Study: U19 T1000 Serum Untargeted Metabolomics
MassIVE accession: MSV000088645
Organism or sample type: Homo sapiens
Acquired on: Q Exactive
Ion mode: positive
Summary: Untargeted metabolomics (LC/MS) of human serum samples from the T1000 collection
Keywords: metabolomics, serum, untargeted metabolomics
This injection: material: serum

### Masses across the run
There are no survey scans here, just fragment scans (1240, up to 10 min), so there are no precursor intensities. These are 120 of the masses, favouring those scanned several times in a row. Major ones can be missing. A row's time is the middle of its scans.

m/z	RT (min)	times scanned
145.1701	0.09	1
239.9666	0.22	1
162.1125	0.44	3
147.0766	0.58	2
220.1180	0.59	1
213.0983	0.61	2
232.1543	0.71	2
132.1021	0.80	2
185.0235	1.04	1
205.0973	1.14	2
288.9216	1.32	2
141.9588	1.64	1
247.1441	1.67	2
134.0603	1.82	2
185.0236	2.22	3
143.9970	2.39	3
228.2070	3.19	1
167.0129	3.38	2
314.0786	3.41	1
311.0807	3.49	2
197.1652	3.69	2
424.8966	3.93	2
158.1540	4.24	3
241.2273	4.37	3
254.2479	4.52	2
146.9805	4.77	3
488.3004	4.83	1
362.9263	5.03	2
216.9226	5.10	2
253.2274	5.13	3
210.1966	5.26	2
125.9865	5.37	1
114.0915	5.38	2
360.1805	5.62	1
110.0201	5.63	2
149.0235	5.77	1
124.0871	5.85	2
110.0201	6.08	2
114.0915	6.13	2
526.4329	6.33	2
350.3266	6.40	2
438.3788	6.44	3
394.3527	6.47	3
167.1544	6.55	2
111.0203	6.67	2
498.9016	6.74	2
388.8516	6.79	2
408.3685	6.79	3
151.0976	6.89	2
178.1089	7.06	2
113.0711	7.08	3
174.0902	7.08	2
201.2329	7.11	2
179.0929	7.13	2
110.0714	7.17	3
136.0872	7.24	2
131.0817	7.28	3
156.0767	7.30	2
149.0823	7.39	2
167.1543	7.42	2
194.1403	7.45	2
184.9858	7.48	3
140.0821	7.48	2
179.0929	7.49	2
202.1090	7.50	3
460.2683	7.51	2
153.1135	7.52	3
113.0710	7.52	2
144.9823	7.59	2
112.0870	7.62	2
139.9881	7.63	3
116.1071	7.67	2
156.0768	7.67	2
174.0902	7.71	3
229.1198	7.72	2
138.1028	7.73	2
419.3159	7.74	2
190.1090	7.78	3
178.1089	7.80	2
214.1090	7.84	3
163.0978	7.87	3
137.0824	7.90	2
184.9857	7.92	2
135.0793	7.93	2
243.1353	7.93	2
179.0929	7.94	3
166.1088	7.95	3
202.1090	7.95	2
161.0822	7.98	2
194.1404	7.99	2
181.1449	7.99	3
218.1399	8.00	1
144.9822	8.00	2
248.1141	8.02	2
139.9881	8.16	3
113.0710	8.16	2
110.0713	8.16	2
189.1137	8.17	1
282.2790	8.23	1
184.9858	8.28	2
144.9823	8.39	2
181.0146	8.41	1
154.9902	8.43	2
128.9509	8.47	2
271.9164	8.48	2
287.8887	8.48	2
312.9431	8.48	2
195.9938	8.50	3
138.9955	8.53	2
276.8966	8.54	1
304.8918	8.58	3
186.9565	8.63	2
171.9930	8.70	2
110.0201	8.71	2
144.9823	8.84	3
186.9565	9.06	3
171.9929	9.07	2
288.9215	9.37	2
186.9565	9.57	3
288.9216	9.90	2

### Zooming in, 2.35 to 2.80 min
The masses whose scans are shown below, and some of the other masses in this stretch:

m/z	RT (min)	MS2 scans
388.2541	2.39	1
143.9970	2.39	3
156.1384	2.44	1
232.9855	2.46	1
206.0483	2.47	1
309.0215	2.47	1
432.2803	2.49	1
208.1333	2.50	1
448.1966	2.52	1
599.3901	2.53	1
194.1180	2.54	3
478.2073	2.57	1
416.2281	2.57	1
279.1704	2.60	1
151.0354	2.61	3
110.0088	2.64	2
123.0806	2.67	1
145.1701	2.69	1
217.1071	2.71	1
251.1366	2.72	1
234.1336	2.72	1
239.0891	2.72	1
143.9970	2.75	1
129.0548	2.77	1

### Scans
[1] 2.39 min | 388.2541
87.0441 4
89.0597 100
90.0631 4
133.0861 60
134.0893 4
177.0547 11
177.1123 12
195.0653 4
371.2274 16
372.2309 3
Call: [M+NH4]+ of C16H34O9, probably Octaethylene glycol, OCCOCCOCCOCCOCCOCCOCCOCCO. Confidence 0.89. Likely class: Organooxygen compounds.
Structure candidates for C16H34O9 [M+NH4]+, most likely first:
Octaethylene glycol, OCCOCCOCCOCCOCCOCCOCCOCCO 89%
something else 11%
Annotated peaks:
87.0441 = C4H7O2+
89.0597 = C4H9O2+
133.0861 = C6H13O3+
177.0547 = C10H9O3+
177.1123 = C8H17O4+
371.2274 = C16H35O9+ (loss of NH3)

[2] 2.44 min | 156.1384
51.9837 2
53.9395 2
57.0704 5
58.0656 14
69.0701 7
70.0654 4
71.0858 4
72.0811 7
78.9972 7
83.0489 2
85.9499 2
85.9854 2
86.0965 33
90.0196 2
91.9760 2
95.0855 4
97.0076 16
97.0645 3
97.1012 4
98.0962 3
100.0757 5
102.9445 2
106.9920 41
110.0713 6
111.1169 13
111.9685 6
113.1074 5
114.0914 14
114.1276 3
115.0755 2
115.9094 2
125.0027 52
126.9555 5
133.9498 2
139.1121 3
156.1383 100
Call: Best ion formula, uncertain: C9H18NO+.

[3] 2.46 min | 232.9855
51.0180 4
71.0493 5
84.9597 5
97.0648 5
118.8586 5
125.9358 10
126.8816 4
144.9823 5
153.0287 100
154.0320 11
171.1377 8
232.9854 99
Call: Neutral losses: SO3 to 153.0287.

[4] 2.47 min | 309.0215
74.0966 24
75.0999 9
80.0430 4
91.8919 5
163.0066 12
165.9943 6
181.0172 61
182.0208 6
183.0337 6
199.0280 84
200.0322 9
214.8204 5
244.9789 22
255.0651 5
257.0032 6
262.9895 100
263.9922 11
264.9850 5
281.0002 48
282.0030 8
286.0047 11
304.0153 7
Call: Likely calcium adduct ion: CaC11H13N2O4S+. Confidence 0.67.

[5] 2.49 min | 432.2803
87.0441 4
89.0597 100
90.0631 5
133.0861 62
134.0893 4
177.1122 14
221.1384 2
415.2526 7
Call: [M+NH4]+ of C18H38O10, probably Nonaethylene glycol, OCCOCCOCCOCCOCCOCCOCCOCCOCCO. Confidence 0.88.
Structure candidates for C18H38O10 [M+NH4]+, most likely first:
Nonaethylene glycol, OCCOCCOCCOCCOCCOCCOCCOCCOCCO 88%
something else 12%
Annotated peaks:
87.0441 = C4H7O2+
89.0597 = C4H9O2+
133.0861 = C6H13O3+
177.1122 = C8H17O4+

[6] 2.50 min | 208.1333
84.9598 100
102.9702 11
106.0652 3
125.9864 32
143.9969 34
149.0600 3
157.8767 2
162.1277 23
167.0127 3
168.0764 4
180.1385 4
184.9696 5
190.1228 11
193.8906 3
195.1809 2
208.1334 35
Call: Best ion formula, uncertain: C12H18NO2+. The call may need more than this one scan. Some main peaks are unassigned, so the spectrum may be mixed.

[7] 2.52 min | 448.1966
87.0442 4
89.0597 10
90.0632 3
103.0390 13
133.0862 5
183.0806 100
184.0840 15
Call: Best ion formula, uncertain: C23H30NO8+. A better scan would help confirm this. Confidence 0.85.
Annotated peaks:
89.0597 = C4H9O2+
103.0390 = C4H7O3+
133.0862 = C6H13O3+
183.0806 = C13H11O+

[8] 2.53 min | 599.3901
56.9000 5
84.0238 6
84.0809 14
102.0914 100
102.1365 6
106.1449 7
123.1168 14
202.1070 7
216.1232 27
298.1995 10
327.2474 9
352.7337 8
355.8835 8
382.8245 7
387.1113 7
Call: By mass alone: 123.1168 C9H15+, 102.0914 C5H12NO+, 84.0809 C5H10N+.

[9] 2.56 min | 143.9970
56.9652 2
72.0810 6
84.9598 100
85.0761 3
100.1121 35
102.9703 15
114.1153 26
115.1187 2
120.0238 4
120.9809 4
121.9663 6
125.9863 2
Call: Not annotated.

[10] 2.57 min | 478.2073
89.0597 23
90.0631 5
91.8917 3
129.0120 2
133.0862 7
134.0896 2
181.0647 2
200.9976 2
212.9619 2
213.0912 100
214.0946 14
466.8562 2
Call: By mass alone: 133.0862 C6H13O3+, 89.0597 C4H9O2+. Commonly read as 89.0597 (polyethylene glycol unit), though other structures fit.

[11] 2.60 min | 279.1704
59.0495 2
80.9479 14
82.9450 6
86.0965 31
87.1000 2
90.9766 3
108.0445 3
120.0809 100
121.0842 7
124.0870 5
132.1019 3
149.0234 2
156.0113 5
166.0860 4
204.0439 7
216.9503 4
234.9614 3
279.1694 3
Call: Tentatively H-Phe-Leu-OH, CC(C)CC(NC(=O)C(N)Cc1ccccc1)C(=O)O or a related isomer (C15H22N2O3, [M+H]+). Confidence 0.53. Likely class: Carboxylic acids and derivatives.
Annotated peaks:
86.0965 = C5H12N+
120.0809 = C8H10N+
166.0860 = C9H12NO2+
279.1694 = C15H23N2O3+ precursor

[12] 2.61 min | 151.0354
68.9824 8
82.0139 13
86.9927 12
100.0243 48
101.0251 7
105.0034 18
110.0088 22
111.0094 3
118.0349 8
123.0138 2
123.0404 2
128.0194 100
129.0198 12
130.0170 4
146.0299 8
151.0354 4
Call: Likely magnesium adduct ion: MgC5H7N2O2+. Confidence 0.79.

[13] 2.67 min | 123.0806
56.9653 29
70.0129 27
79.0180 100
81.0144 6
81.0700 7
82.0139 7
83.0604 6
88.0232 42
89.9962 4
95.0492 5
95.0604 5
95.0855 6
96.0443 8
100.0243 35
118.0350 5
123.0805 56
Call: Likely formula C8H10O ([M+H]+, ion C8H11O+).

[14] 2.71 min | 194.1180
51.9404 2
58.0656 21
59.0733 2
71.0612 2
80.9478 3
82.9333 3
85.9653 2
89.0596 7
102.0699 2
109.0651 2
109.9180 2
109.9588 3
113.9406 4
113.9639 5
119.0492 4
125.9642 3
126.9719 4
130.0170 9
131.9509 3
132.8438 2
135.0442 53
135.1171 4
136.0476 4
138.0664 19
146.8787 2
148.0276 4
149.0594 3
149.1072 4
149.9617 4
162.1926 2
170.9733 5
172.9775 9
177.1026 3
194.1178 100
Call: Likely formula C11H15NO2 ([M+H]+, ion C11H16NO2+). Confidence 0.78.
Annotated peaks:
58.0656 = C3H8N+
109.0651 = C7H9O+ (loss of C4H7NO)
119.0492 = C8H7O+ (loss of C3H9NO)
135.0442 = C8H7O2+ (loss of C3H9N)
135.1171 = C10H15+ (loss of CHNO2)
149.0594 = C9H9O2+ (loss of C2H7N)
194.1178 = C11H16NO2+ precursor

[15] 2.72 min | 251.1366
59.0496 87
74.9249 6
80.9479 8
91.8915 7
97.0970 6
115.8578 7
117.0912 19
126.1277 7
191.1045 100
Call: Best ion formula, uncertain: C11H20N2NaO3+. The call may need more than this one scan. Confidence 0.61.
Structure candidates for C11H20N2O3 [M+Na]+, most likely first:
Leucylproline, CC(C)CC(N)C(=O)N1CCCC1C(=O)O 6%
Pro-ile, CCC(C)C(NC(=O)C1CCCN1)C(=O)O 4%
something else 90%
Annotated peaks:
59.0496 = C3H7O+
117.0912 = C6H13O2+
126.1277 = C8H16N+
191.1045 = C10H16NaO2+ (loss of CH4N2O)

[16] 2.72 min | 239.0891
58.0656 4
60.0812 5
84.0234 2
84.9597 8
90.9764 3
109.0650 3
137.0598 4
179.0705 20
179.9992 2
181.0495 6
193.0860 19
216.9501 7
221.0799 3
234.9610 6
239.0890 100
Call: The ion is C10H16NaO5+. Another ion of the same compound would help confirm this.

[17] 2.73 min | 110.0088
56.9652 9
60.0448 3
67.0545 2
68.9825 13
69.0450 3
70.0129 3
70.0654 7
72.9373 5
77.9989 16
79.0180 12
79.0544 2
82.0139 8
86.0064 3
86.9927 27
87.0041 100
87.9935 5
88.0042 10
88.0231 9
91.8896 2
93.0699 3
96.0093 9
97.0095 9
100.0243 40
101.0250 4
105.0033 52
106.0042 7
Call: Likely magnesium adduct ion: MgC3H4NO2+. Confidence 0.94.

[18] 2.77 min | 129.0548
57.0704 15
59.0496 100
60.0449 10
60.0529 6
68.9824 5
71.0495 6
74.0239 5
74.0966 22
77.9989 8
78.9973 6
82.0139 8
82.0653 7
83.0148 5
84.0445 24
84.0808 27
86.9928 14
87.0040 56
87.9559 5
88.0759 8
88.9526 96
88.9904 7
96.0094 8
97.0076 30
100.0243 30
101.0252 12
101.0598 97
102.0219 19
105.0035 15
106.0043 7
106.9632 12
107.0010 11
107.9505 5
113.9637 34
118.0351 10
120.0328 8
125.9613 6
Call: Neutral losses: CO to 101.0598. By mass alone: 101.0598 C5H9O2+, 84.0445 C4H6NO+, 74.0239 C2H4NO2+, 71.0495 C4H7O+, 60.0449 C2H6NO+, 59.0496 C3H7O+, 57.0704 C4H9+. Commonly read as 84.0445 (glutamate or glutamine fragment), though other structures fit.

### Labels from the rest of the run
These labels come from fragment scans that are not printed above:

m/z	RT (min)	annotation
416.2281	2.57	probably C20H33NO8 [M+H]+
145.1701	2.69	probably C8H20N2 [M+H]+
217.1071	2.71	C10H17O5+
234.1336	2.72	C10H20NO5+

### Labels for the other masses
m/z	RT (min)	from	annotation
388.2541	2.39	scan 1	likely Octaethylene glycol, C16H34O9 [M+NH4]+, usually a lab contaminant
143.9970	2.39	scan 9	no label
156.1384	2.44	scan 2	tentatively C9H18NO+
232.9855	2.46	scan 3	no label
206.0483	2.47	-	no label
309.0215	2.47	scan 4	probably a calcium adduct ion
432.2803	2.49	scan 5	likely Nonaethylene glycol, C18H38O10 [M+NH4]+, usually a lab contaminant
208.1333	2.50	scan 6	tentatively C12H18NO2+ (the spectrum may be mixed)
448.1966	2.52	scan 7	tentatively C23H30NO8+
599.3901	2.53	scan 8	no label
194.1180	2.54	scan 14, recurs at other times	probably C11H15NO2 [M+H]+ (perhaps background, or a peak's tail)
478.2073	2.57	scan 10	no label
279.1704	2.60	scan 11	tentatively H-Phe-Leu-OH or an isomer, C15H22N2O3 [M+H]+
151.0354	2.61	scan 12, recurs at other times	probably a magnesium adduct ion (perhaps background, or a peak's tail)
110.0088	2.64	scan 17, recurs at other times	probably a magnesium adduct ion (perhaps background, or a peak's tail)
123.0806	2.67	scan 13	probably C8H10O [M+H]+
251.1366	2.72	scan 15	tentatively C11H20N2NaO3+
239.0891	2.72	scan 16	probably C10H16NaO5+
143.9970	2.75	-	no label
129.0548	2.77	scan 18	no label